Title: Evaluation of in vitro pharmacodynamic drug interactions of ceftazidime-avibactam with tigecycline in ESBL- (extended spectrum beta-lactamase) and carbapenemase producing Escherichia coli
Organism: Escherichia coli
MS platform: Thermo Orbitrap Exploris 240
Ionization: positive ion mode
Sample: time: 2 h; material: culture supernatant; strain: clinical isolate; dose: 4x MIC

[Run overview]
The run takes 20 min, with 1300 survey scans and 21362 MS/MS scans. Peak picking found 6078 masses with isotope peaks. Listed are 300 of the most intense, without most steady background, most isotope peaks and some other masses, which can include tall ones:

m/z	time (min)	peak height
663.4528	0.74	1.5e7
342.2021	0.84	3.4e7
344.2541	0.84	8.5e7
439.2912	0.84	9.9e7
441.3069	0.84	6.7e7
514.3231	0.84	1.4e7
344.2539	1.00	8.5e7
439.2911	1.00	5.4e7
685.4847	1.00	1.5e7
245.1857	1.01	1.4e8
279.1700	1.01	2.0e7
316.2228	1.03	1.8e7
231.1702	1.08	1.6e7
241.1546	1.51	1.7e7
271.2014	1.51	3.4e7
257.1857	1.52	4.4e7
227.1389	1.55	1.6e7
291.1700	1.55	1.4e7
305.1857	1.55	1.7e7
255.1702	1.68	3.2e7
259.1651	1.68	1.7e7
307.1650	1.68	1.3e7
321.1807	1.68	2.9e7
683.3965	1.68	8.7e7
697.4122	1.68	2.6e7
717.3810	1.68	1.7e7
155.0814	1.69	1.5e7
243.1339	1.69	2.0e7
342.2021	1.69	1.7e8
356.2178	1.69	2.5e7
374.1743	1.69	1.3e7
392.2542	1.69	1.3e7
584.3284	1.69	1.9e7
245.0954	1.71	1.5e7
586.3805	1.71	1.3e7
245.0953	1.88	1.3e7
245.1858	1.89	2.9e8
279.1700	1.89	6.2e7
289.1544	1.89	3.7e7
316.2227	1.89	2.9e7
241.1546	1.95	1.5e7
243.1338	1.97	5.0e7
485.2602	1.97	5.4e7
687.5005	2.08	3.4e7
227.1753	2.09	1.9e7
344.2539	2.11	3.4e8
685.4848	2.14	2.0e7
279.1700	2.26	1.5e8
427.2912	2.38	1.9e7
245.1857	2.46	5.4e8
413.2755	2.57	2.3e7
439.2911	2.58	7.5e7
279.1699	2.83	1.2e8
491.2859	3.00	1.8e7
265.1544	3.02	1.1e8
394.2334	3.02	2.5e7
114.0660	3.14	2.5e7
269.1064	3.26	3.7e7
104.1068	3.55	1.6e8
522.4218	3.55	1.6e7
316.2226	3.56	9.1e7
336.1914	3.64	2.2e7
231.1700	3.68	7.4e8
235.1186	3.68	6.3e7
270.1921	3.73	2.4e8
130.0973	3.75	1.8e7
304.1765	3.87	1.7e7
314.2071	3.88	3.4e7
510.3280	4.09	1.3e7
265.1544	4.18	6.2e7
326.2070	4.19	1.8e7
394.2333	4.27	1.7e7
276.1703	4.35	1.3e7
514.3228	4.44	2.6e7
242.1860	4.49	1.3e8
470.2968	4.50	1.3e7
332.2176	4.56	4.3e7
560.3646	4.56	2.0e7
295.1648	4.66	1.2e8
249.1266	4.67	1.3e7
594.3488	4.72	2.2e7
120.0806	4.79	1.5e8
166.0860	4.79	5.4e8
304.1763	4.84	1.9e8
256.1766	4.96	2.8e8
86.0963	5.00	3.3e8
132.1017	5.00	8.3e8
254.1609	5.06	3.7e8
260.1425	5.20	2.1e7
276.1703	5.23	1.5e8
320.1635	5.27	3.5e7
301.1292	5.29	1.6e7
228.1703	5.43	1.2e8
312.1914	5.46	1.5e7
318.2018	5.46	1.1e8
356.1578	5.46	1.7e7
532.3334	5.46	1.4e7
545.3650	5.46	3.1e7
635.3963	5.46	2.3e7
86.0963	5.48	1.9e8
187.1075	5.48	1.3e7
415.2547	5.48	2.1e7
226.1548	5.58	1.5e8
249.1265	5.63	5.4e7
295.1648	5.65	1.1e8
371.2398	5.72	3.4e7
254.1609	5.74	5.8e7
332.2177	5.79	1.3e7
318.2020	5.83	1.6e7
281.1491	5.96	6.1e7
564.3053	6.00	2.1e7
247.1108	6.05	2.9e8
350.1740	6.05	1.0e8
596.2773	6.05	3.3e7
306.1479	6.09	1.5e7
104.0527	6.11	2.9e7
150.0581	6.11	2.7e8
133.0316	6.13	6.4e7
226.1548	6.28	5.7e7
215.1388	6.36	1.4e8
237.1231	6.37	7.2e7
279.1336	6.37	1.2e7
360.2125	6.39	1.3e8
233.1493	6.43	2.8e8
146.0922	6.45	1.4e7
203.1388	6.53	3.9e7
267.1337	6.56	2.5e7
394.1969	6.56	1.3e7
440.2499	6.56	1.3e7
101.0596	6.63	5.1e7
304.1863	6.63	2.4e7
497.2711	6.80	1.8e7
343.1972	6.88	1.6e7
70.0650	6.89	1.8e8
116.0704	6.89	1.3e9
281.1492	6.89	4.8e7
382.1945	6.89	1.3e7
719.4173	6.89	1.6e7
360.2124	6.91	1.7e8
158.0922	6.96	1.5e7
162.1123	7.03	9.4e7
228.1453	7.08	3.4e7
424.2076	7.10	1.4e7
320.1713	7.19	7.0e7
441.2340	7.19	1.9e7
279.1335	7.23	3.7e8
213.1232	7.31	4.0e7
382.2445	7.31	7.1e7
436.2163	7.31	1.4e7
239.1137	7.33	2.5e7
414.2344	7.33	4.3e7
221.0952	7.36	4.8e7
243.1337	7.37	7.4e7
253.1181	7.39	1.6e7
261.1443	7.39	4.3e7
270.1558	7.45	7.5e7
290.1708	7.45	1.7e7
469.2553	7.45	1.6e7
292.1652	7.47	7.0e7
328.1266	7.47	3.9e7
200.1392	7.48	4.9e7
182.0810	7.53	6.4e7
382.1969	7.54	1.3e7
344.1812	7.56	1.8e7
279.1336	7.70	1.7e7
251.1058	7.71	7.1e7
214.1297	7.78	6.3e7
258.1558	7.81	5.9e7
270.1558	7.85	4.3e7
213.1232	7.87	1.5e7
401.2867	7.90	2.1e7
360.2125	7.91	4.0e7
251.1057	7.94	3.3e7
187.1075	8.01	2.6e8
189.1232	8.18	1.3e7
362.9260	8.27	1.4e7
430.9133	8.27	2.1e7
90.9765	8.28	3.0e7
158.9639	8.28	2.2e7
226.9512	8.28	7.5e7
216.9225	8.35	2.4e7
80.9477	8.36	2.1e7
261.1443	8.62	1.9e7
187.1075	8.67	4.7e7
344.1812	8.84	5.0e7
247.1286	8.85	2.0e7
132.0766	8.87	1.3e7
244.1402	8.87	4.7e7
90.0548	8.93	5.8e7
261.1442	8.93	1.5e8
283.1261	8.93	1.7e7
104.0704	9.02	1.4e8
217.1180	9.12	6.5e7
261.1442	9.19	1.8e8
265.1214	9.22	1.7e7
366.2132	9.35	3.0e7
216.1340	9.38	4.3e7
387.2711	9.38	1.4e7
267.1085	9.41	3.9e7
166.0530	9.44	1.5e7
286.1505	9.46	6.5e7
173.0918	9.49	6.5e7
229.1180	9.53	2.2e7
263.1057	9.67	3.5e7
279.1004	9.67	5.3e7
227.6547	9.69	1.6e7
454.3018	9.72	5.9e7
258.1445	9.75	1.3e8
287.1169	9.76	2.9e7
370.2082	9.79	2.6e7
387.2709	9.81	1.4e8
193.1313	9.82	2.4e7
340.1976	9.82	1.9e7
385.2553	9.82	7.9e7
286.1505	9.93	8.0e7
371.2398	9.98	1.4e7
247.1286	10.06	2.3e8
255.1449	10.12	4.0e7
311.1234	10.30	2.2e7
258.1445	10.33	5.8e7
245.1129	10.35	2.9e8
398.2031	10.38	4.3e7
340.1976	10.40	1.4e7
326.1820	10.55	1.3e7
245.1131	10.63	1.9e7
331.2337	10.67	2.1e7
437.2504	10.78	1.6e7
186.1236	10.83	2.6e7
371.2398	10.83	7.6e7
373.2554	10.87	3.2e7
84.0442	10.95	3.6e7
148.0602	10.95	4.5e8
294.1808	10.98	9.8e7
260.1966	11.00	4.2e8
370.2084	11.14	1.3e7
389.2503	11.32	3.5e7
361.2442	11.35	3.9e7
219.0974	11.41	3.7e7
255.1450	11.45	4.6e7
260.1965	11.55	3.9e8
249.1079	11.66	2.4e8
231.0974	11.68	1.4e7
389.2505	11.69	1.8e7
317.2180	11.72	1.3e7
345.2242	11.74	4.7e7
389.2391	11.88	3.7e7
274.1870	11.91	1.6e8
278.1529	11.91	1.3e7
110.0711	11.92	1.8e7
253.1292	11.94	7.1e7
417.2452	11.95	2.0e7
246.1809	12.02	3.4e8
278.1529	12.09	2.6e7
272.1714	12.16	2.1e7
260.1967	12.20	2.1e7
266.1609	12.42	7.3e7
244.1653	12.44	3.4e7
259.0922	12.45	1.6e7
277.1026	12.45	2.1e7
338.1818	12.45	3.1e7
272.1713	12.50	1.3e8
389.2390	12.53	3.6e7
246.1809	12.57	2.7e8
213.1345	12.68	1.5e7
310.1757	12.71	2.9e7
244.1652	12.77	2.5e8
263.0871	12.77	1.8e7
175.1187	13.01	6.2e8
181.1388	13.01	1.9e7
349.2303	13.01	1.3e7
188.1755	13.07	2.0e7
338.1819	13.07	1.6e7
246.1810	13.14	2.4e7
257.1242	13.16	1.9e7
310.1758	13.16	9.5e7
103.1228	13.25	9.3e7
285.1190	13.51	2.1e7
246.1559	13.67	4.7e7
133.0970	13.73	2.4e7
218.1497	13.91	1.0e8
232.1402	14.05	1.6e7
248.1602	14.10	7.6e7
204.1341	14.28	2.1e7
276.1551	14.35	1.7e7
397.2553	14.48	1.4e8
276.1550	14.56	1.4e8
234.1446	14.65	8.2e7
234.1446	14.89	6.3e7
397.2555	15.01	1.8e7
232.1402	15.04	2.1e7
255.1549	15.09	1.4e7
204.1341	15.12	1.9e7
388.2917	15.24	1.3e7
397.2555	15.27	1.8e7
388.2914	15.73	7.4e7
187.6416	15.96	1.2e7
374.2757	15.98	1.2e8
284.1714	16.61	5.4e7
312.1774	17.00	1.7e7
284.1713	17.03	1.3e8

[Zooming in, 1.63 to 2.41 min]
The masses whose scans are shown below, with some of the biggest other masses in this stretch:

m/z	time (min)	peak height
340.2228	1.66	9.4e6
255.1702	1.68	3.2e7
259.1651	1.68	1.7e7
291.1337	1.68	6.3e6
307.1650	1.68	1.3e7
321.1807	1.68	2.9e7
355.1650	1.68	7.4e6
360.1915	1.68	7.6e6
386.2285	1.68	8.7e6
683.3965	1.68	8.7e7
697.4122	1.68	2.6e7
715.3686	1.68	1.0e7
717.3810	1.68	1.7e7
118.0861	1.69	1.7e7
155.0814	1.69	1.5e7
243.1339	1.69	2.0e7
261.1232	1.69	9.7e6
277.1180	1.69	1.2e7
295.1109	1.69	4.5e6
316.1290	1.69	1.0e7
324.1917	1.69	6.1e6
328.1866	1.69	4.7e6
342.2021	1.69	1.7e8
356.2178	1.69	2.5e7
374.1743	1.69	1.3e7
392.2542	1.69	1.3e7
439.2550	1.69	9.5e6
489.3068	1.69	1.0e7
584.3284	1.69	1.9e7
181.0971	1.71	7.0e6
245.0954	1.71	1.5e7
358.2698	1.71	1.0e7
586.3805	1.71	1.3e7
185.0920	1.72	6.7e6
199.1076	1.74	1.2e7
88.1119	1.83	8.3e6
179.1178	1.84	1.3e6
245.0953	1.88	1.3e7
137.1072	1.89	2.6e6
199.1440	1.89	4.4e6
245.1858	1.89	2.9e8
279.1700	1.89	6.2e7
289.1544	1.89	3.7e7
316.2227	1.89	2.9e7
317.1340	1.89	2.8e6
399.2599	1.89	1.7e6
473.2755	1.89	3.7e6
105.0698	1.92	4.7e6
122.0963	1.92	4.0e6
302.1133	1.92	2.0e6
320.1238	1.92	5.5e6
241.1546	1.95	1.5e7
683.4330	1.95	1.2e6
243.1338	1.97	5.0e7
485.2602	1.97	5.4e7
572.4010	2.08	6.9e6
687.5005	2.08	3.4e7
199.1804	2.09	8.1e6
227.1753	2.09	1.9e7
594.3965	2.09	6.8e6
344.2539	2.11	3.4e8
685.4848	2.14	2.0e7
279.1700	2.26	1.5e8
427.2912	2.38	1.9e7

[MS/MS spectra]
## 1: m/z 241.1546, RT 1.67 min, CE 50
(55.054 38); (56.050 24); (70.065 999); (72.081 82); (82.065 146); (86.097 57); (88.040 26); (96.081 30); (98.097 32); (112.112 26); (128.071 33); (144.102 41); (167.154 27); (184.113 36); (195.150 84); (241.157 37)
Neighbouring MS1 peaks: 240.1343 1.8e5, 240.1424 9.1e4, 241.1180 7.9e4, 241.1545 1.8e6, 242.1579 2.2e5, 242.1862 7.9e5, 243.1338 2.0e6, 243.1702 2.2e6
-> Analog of Pro-ile (CCC(C)C(NC(=O)C1CCCN1)C(=O)O); mass difference +12.0000, +C. 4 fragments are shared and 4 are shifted. Formula C12H20N2O3, [M+H]+. The formula is firmer than the structure.
Fragment ions:
55.054: C4H7+ (loss of C8H14N2O3)
70.065: C4H8N+ (loss of C8H13NO3)
72.081: C4H10N+ (loss of C8H11NO3)
82.065: C5H8N+ (loss of C7H13NO3)
86.097: C5H12N+ (loss of C7H9NO3)
96.081: C6H10N+ (loss of C6H11NO3)
98.097: C6H12N+ (loss of C6H9NO3)
128.071: C6H10NO2+ (loss of C6H11NO)
144.102: C7H14NO2+ (loss of C5H7NO)
241.157: C12H21N2O3+ precursor

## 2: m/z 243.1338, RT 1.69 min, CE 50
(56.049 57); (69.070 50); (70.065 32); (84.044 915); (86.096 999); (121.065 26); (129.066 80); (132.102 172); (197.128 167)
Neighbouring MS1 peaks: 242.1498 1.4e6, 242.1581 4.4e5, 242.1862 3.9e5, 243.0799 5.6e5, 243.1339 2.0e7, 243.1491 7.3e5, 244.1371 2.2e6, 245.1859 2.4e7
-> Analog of Pyroglutamylvaline (CC(C)C(NC(=O)C1CCC(=O)N1)C(=O)O); mass difference +14.0157, +CH2. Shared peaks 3, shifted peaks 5. That gives C11H18N2O4 ([M+H]+). Most simply one more CH2 (methylated form or homolog), position undetermined. Treat the relationship as a lead only.
Fragment ions:
56.049: C3H6N+ (loss of C8H13NO4)
69.070: C5H9+ (loss of C6H10N2O4)
70.065: C4H8N+ (loss of C7H11NO4)
84.044: C4H6NO+ (loss of C7H13NO3)
86.096: C5H12N+ (loss of C6H7NO4)
129.066: C5H9N2O2+ (loss of C6H10O2)
132.102: C6H14NO2+ (loss of C5H5NO2)
197.128: C10H17N2O2+ (loss of CH2O2)

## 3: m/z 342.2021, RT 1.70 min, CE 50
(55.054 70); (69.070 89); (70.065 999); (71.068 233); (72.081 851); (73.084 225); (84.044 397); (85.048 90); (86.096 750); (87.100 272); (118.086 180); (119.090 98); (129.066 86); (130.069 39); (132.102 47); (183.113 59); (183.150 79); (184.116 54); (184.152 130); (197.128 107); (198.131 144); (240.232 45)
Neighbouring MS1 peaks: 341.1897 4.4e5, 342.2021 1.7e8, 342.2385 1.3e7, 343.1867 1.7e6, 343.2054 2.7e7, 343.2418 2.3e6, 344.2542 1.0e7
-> Ion formula C16H28N3O5+; adduct and structure open.
Fragment ions:
55.054: C4H7+
69.070: C5H9+
70.065: C4H8N+
72.081: C4H10N+
84.044: C4H6NO+
86.096: C5H12N+
118.086: C5H12NO2+
129.066: C5H9N2O2+
132.102: C6H14NO2+
183.113: C9H15N2O2+ (loss of C7H13NO3)
183.150: C10H19N2O+ (loss of C6H9NO4)
197.128: C10H17N2O2+ (loss of C6H11NO3)

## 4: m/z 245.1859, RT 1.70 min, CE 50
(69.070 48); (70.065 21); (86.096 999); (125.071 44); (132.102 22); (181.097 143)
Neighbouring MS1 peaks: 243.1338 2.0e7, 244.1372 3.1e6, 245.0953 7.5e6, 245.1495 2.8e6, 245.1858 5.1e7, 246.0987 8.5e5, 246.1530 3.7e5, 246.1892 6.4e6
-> Ion formula C12H25N2O3+; adduct and structure open.
Fragment ions:
69.070: C5H9+ (loss of C7H16N2O3)
86.096: C5H12N+ (loss of C7H13NO3)
125.071: C6H9N2O+

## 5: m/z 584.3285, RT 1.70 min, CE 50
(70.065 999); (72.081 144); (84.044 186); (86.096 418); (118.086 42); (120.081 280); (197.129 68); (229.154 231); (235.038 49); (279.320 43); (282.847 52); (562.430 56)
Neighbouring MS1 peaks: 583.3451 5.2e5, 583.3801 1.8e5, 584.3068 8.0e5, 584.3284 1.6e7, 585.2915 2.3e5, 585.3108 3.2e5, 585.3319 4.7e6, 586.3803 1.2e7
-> C27H46N5O9+ fits the precursor's mass; [M+H]+ of C27H45N5O9. Structure not assigned.
Fragment ions:
70.065: C4H8N+
72.081: C4H10N+
84.044: C4H6NO+
86.096: C5H12N+
118.086: C5H12NO2+
120.081: C8H10N+
197.129: C10H17N2O2+
229.154: C11H21N2O3+

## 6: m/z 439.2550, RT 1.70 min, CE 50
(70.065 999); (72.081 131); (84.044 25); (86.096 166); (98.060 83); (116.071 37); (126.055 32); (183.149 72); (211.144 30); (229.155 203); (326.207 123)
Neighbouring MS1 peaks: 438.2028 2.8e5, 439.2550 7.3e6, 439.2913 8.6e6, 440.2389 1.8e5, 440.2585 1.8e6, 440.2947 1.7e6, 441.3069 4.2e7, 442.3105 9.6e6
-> Ion C21H35N4O6+, likely [M+H]+ of C21H34N4O6; structure open.
Fragment ions:
70.065: C4H8N+
72.081: C4H10N+
86.096: C5H12N+
98.060: C5H8NO+
183.149: C10H19N2O+
229.155: C11H21N2O3+
326.207: C16H28N3O4+ (loss of C5H7NO2)

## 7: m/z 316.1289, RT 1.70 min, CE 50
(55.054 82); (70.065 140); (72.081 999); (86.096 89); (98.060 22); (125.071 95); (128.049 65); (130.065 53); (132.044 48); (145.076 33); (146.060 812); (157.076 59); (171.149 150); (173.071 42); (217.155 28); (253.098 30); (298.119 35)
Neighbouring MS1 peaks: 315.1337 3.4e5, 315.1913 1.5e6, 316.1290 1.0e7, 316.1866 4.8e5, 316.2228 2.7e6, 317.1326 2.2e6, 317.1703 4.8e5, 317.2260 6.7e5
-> Ion formula probably C16H18N3O4+.
Fragment ions:
55.054: C4H7+
70.065: C4H8N+
72.081: C4H10N+
86.096: C5H12N+
125.071: C6H9N2O+ (loss of C10H9NO3)
128.049: C9H6N+ (loss of C7H12N2O4)
130.065: C9H8N+ (loss of C7H10N2O4)
132.044: C8H6NO+ (loss of C8H12N2O3)
146.060: C9H8NO+ (loss of C7H10N2O3)
157.076: C10H9N2+ (loss of C6H9NO4)
173.071: C10H9N2O+ (loss of C6H9NO3)
Chance of each structure for C16H17N3O4 [M+H]+:
Asperochramide D, O=C1NC(CC2(O)C(=O)Nc3ccccc32)C(=O)N2CCCC12 (0.19)
not listed (0.81)

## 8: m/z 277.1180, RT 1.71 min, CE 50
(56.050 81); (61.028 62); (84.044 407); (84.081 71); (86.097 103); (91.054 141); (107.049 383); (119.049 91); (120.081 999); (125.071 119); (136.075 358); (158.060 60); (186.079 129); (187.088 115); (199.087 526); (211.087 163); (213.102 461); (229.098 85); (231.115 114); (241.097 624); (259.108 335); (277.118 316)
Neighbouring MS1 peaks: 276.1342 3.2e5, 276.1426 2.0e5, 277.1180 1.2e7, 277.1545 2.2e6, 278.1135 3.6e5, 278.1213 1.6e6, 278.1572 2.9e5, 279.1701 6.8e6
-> Ion formula C14H17N2O4+; adduct and structure open.
Fragment ions:
56.050: C3H6N+
61.028: C2H5O2+
84.044: C4H6NO+ (loss of C10H11NO3)
84.081: C5H10N+ (loss of C9H7NO4)
86.097: C5H12N+ (loss of C9H5NO4)
91.054: C7H7+ (loss of C7H10N2O4)
107.049: C7H7O+ (loss of C7H10N2O3)
119.049: C8H7O+ (loss of C6H10N2O3)
120.081: C8H10N+ (loss of C6H7NO4)
125.071: C6H9N2O+ (loss of C8H8O3)
136.075: C8H10NO+ (loss of C6H7NO3)
158.060: C10H8NO+ (loss of C4H9NO3)
186.079: C11H10N2O+•
199.087: C12H11N2O+ (loss of C2H6O3)
211.087: C13H11N2O+
213.102: C13H13N2O+ (loss of CH2O2 + H2O)
229.098: C13H13N2O2+ (loss of CH4O2)
241.097: C14H13N2O2+ (loss of 2 H2O)
259.108: C14H15N2O3+ (loss of H2O)
277.118: C14H17N2O4+ precursor

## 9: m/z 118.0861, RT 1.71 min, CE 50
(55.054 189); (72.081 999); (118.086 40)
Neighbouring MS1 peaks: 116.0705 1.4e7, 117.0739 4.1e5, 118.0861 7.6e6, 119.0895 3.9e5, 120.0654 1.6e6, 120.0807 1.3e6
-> Ion formula C5H12NO2+; adduct and structure open. Likely class: Carboxylic acids and derivatives.
Fragment ions:
55.054: C4H7+ (loss of CH5NO2)
72.081: C4H10N+ (loss of CH2O2)
118.086: C5H12NO2+ precursor

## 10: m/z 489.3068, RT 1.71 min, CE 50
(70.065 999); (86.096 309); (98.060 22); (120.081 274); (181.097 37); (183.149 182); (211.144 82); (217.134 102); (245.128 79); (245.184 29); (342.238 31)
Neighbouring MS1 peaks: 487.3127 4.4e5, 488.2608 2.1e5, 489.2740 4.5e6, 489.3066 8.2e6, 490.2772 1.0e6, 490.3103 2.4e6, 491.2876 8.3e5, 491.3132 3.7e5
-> Ion C26H41N4O5+, likely [M+H]+ of C26H40N4O5; structure open. Likely class: Polypeptides.
Fragment ions:
70.065: C4H8N+
86.096: C5H12N+
120.081: C8H10N+
183.149: C10H19N2O+
211.144: C11H19N2O2+
217.134: C13H17N2O+
245.128: C14H17N2O2+
Chance of each structure for C26H40N4O5 [M+H]+:
CCC(C)C(NC(=O)C(NC(=O)C1CCCN1C(=O)C(N)Cc1ccccc1)C(C)CC)C(=O)O (in silico) (0.08)
CCC(C)C(NC(=O)C1CCCN1C(=O)C(N)Cc1ccccc1)C(=O)NC(CC(C)C)C(=O)O (in silico) (0.04)
CCC(C)C(NC(=O)C(CC(C)C)NC(=O)C1CCCN1C(=O)C(N)Cc1ccccc1)C(=O)O (in silico) (0.03)
not listed (0.85)

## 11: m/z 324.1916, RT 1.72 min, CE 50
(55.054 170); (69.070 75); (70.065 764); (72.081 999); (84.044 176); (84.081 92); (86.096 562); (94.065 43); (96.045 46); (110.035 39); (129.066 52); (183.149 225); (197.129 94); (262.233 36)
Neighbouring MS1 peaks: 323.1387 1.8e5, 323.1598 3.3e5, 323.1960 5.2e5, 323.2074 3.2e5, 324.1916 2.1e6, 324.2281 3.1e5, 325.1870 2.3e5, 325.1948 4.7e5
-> Ion formula probably C16H26N3O4+.
Fragment ions:
55.054: C4H7+
69.070: C5H9+
70.065: C4H8N+
72.081: C4H10N+
84.044: C4H6NO+
84.081: C5H10N+
86.096: C5H12N+
94.065: C6H8N+
96.045: C5H6NO+
129.066: C5H9N2O2+ (loss of C11H17NO2)
183.149: C10H19N2O+ (loss of C6H7NO3)
197.129: C10H17N2O2+ (loss of C6H9NO2)

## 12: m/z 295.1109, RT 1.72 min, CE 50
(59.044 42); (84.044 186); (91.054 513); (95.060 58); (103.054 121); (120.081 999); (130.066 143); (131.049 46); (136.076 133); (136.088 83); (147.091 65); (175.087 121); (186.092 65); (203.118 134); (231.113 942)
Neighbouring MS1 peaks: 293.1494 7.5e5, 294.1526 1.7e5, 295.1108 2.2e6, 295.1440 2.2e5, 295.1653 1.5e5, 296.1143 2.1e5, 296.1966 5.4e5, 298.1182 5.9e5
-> Ion C14H19N2O3S+, likely [M+H]+ of C14H18N2O3S; structure open. Likely class: Carboxylic acids and derivatives.
Fragment ions:
84.044: C4H6NO+
91.054: C7H7+
95.060: C5H7N2+
103.054: C8H7+ (loss of C6H12N2O3S)
120.081: C8H10N+ (loss of C6H9NO3S)
130.066: C9H8N+ (loss of C5H11NO3S)
131.049: C9H7O+ (loss of C5H12N2O2S)
136.076: C8H10NO+ (loss of C6H9NO2S)
147.091: C9H11N2+ (loss of C5H8O3S)
175.087: C10H11N2O+ (loss of C4H8O2S)
186.092: C12H12NO+ (loss of C2H7NO2S)
203.118: C12H15N2O+ (loss of C2H4O2S)
231.113: C13H15N2O2+ (loss of CH4OS)

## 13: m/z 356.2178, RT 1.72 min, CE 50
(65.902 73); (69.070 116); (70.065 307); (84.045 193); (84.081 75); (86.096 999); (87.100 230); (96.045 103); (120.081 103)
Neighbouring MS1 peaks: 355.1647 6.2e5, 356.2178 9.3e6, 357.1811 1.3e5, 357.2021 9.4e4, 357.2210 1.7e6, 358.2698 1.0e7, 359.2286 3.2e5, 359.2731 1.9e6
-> Ion C17H30N3O5+, likely [M+H]+ of C17H29N3O5; structure open.
Fragment ions:
69.070: C5H9+
70.065: C4H8N+
84.045: C4H6NO+
84.081: C5H10N+
86.096: C5H12N+
96.045: C5H6NO+
120.081: C8H10N+

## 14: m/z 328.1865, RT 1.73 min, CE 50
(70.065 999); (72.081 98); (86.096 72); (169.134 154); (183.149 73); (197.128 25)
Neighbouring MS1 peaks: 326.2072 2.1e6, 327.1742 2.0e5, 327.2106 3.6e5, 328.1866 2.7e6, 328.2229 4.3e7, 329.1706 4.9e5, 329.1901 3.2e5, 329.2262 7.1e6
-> Ion C15H26N3O5+, likely [M+H]+ of C15H25N3O5; structure open.
Fragment ions:
70.065: C4H8N+
72.081: C4H10N+
86.096: C5H12N+
169.134: C9H17N2O+ (loss of C6H9NO4)
183.149: C10H19N2O+ (loss of C5H7NO4)
Chance of each structure for C15H25N3O5 [M+H]+:
CC(C)C(NC(=O)C1CCCN1)C(=O)N1CC(O)CC1C(=O)O (in silico) (0.12)
not listed (0.88)

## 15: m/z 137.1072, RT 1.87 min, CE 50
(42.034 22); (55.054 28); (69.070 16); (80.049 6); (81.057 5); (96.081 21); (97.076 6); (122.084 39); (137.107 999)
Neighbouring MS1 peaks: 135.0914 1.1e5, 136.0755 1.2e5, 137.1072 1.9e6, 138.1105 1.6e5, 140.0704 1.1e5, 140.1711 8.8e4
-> C8H12N2, [M+H]+: 2,3,5,6-Tetramethylpyrazine or an isomer (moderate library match). c1(C)nc(C)c(C)nc1C.
Fragment ions:
55.054: C4H7+ (loss of C4H6N2)
69.070: C5H9+ (loss of C3H4N2)
80.049: C5H6N+ (loss of C3H7N)
96.081: C6H10N+ (loss of C2H3N)
97.076: C5H9N2+ (loss of C3H4)
122.084: C7H10N2+•
137.107: C8H13N2+ precursor

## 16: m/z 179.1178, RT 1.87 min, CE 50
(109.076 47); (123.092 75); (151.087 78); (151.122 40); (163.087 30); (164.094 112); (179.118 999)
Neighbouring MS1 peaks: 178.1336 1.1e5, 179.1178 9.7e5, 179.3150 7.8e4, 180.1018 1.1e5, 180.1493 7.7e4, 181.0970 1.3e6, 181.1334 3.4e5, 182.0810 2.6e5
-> Ion formula C10H15N2O+; adduct and structure open.
Fragment ions:
109.076: C6H9N2+ (loss of C4H6O)
123.092: C7H11N2+ (loss of C3H4O)
151.087: C8H11N2O+ (loss of C2H4)
151.122: C9H15N2+ (loss of CO)
163.087: C9H11N2O+ (loss of CH4)
164.094: C9H12N2O+•
179.118: C10H15N2O+ precursor

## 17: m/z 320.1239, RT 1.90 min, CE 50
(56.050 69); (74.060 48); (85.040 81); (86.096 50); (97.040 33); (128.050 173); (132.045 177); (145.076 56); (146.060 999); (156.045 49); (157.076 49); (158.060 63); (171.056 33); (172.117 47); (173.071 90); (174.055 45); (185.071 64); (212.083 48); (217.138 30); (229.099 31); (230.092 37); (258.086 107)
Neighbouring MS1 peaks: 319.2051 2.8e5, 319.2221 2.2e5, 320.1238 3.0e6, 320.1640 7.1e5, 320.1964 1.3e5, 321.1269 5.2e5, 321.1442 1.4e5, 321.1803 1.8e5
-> Ion C15H18N3O5+, likely [M+H]+ of C15H17N3O5; structure open.
Fragment ions:
56.050: C3H6N+
74.060: C3H8NO+
85.040: C3H5N2O+
86.096: C5H12N+
128.050: C9H6N+ (loss of C6H12N2O5)
132.045: C8H6NO+ (loss of C7H12N2O4)
145.076: C9H9N2+ (loss of C6H9NO5)
146.060: C9H8NO+ (loss of C6H10N2O4)
156.045: C10H6NO+ (loss of C5H12N2O4)
157.076: C10H9N2+ (loss of C5H9NO5)
158.060: C10H8NO+ (loss of C5H10N2O4)
173.071: C10H9N2O+ (loss of C5H9NO4)
174.055: C10H8NO2+ (loss of C5H10N2O3)
185.071: C11H9N2O+ (loss of C4H9NO4)
258.086: C13H12N3O3+ (loss of C2H6O2)

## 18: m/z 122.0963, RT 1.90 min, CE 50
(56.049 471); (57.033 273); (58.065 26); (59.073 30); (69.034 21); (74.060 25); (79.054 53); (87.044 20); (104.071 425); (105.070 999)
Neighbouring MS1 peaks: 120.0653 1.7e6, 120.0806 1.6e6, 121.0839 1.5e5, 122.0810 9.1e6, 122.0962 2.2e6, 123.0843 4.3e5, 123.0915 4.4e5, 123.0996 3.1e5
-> Ion formula C8H12N+; adduct and structure open.
Fragment ions:
56.049: C3H6N+ (loss of C5H6)
79.054: C6H7+ (loss of C2H5N)
105.070: C8H9+ (loss of NH3)
Chance of each structure for C8H11N [M+H]+:
Phenethylamine, NCCc1ccccc1 (0.26)
not listed (0.74)

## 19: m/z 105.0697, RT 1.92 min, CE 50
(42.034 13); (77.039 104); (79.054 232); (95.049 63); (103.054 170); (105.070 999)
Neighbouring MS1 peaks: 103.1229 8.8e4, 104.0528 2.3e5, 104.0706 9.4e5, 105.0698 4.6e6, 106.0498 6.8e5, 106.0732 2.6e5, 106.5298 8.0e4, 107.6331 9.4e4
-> Ion formula C8H9+; adduct and structure open.
Fragment ions:
77.039: C6H5+ (loss of C2H4)
79.054: C6H7+ (loss of C2H2)
105.070: C8H9+ precursor

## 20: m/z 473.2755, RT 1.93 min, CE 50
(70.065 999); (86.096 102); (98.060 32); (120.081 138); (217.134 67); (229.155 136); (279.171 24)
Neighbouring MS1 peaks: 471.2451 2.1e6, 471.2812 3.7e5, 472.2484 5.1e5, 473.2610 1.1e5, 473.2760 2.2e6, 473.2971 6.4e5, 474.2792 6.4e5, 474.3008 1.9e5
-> Ion formula C25H37N4O5+; adduct and structure open.
Fragment ions:
70.065: C4H8N+
86.096: C5H12N+
120.081: C8H10N+
217.134: C13H17N2O+
229.155: C11H21N2O3+

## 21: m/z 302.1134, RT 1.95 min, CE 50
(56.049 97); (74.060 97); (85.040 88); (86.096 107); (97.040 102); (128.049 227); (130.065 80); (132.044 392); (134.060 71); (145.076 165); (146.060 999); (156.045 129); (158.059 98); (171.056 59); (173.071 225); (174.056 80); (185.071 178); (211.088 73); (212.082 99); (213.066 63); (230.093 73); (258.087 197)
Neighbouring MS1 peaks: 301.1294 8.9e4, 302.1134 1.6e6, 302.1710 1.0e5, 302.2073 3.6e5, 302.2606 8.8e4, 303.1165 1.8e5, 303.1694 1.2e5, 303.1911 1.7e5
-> Appears at about the same time as scan 17, and the two masses fit one molecule, C15H17N3O5, as [M+H]+ there and [M+H-H2O]+ here. So this ion is probably C15H16N3O4+.
Fragment ions:
56.049: C3H6N+
74.060: C3H8NO+
85.040: C3H5N2O+
97.040: C4H5N2O+
128.049: C9H6N+ (loss of C6H10N2O4)
130.065: C9H8N+ (loss of C6H8N2O4)
132.044: C8H6NO+ (loss of C7H10N2O3)
134.060: C8H8NO+ (loss of C7H8N2O3)
145.076: C9H9N2+ (loss of C6H7NO4)
146.060: C9H8NO+ (loss of C6H8N2O3)
156.045: C10H6NO+ (loss of C5H10N2O3)
158.059: C10H8NO+ (loss of C5H8N2O3)
171.056: C10H7N2O+ (loss of C5H9NO3)
173.071: C10H9N2O+ (loss of C5H7NO3)
174.056: C10H8NO2+ (loss of C5H8N2O2)
185.071: C11H9N2O+ (loss of C4H7NO3)
212.082: C12H10N3O+ (loss of C3H6O3)
213.066: C12H9N2O2+ (loss of C3H7NO2)
230.093: C12H12N3O2+ (loss of C3H4O2)
258.087: C13H12N3O3+ (loss of C2H4O)

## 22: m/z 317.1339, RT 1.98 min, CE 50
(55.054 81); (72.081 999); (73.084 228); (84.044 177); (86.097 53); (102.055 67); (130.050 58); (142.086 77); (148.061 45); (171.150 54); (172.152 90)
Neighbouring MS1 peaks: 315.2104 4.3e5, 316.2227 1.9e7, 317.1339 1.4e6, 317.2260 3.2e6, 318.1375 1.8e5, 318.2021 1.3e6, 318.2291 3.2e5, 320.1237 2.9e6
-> Ion C13H21N2O7+, likely [M+H]+ of C13H20N2O7; structure open. Likely class: Carboxylic acids and derivatives.
Fragment ions:
55.054: C4H7+
72.081: C4H10N+
84.044: C4H6NO+
86.097: C5H12N+
102.055: C4H8NO2+
130.050: C5H8NO3+ (loss of C8H13NO4)
142.086: C7H12NO2+ (loss of C6H9NO5)
148.061: C5H10NO4+ (loss of C8H11NO3)
171.150: C9H19N2O+ (loss of C4H2O6)

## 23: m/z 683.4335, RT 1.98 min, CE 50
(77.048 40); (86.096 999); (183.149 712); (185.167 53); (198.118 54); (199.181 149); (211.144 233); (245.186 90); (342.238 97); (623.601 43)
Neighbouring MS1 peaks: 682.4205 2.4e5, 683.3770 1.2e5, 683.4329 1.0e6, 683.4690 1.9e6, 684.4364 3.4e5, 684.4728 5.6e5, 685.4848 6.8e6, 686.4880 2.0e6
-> Ion C33H59N6O9+, likely [M+H]+ of C33H58N6O9; structure open.
Fragment ions:
86.096: C5H12N+
183.149: C10H19N2O+
199.181: C11H23N2O+
211.144: C11H19N2O2+
245.186: C12H25N2O3+
342.238: C17H32N3O4+

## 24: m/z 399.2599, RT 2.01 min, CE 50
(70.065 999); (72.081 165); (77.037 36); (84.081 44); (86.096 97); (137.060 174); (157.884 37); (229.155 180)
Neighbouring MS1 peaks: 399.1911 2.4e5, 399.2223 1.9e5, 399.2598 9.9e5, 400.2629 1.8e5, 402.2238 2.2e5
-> Ion C19H35N4O5+, likely [M+H]+ of C19H34N4O5; structure open.
Fragment ions:
70.065: C4H8N+
72.081: C4H10N+
84.081: C5H10N+
86.096: C5H12N+
137.060: C8H9O2+
229.155: C11H21N2O3+ (loss of C8H14N2O2)
Chance of each structure for C19H34N4O5 [M+H]+:
CCC(C)C(NC(=O)C1CCCN1C(=O)C(NC(=O)C(C)N)C(C)C)C(=O)O (0.18)
CC(C)CC(NC(=O)C1CCCN1C(=O)C(NC(=O)C(C)N)C(C)C)C(=O)O (in silico) (0.04)
not listed (0.78)

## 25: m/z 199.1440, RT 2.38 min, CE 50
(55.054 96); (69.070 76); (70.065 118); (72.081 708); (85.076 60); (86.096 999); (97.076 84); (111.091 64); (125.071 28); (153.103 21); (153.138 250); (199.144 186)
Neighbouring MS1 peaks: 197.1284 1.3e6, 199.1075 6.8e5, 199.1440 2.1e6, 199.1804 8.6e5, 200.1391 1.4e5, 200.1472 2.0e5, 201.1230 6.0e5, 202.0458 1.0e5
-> Ion formula C10H19N2O2+; adduct and structure open.
Fragment ions:
55.054: C4H7+ (loss of C6H12N2O2)
69.070: C5H9+ (loss of C5H10N2O2)
70.065: C4H8N+ (loss of C6H11NO2)
72.081: C4H10N+ (loss of C6H9NO2)
85.076: C4H9N2+ (loss of C6H10O2)
86.096: C5H12N+ (loss of C5H7NO2)
97.076: C5H9N2+ (loss of C5H10O2)
111.091: C6H11N2+ (loss of C4H8O2)
153.138: C9H17N2+ (loss of CH2O2)
199.144: C10H19N2O2+ precursor

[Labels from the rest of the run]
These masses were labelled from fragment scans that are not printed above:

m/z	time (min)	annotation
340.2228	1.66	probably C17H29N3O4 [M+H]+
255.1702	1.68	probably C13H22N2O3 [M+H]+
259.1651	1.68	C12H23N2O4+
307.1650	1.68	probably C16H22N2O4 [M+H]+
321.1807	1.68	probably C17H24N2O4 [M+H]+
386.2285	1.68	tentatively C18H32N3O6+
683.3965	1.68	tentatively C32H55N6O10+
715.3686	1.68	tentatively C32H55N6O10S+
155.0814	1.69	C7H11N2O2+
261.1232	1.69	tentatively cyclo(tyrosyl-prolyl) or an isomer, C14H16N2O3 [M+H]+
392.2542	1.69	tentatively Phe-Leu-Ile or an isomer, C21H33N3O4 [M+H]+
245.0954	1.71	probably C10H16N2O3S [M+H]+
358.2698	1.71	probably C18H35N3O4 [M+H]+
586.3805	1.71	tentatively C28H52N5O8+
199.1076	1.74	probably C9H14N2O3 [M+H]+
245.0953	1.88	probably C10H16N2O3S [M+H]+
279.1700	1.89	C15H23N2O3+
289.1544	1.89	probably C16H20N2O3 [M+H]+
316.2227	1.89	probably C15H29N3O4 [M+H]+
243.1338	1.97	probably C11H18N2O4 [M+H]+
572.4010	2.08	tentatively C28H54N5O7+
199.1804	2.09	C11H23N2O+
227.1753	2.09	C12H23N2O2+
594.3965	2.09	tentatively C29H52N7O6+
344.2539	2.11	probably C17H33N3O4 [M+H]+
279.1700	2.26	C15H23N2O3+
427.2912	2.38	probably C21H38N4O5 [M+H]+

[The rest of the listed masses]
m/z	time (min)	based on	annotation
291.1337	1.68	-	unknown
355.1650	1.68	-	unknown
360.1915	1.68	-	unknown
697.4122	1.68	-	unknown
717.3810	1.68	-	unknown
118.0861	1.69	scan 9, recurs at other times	C5H12NO2+ (perhaps background, or a peak's tail)
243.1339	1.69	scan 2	probably C11H18N2O4 [M+H]+
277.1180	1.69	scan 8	C14H17N2O4+
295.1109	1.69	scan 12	probably C14H18N2O3S [M+H]+
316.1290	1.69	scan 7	tentatively C16H18N3O4+
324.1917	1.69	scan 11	tentatively C16H26N3O4+
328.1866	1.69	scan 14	probably C15H25N3O5 [M+H]+
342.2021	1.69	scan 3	C16H28N3O5+
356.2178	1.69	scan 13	probably C17H29N3O5 [M+H]+
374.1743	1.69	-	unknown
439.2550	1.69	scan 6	probably C21H34N4O6 [M+H]+
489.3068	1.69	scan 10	probably C26H40N4O5 [M+H]+
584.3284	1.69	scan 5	probably C27H45N5O9 [M+H]+
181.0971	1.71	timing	probably [M+H-H2O]+ of the molecule that gives 199.1076 (C9H14N2O3)
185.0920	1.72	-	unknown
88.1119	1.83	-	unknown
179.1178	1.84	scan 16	C10H15N2O+
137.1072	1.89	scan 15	tentatively 2,3,5,6-Tetramethylpyrazine or an isomer, C8H12N2 [M+H]+
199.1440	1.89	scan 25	C10H19N2O2+
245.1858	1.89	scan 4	C12H25N2O3+
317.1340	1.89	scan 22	probably C13H20N2O7 [M+H]+
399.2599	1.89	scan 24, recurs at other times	probably C19H34N4O5 [M+H]+ (perhaps background, or a peak's tail)
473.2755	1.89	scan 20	C25H37N4O5+
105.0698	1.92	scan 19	C8H9+
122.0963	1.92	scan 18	C8H12N+
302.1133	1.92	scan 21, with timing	probably [M+H-H2O]+ of the molecule that gives 320.1238 (C15H17N3O5)
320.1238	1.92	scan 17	probably C15H17N3O5 [M+H]+
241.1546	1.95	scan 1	probably C12H20N2O3 [M+H]+
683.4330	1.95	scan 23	probably C33H58N6O9 [M+H]+
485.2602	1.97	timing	probably [2M+H]+ of the molecule that gives 243.1338 (C11H18N2O4)
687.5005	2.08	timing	probably [2M+H]+ of the molecule that gives 344.2539 (C17H33N3O4)
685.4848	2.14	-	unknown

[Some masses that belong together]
- At 1.74 min, 2 masses probably come from one molecule, C9H14N2O3: 199.1076 [M+H]+ and 181.0971 [M+H-H2O]+.
- At 1.92 min, 2 masses probably come from one molecule, C15H17N3O5: 320.1238 [M+H]+ and 302.1133 [M+H-H2O]+.
- At 1.97 min, 2 masses probably come from one molecule, C11H18N2O4: 243.1338 [M+H]+ and 485.2602 [2M+H]+.
- At 2.11 min, 2 masses probably come from one molecule, C17H33N3O4: 344.2539 [M+H]+ and 687.5005 [2M+H]+.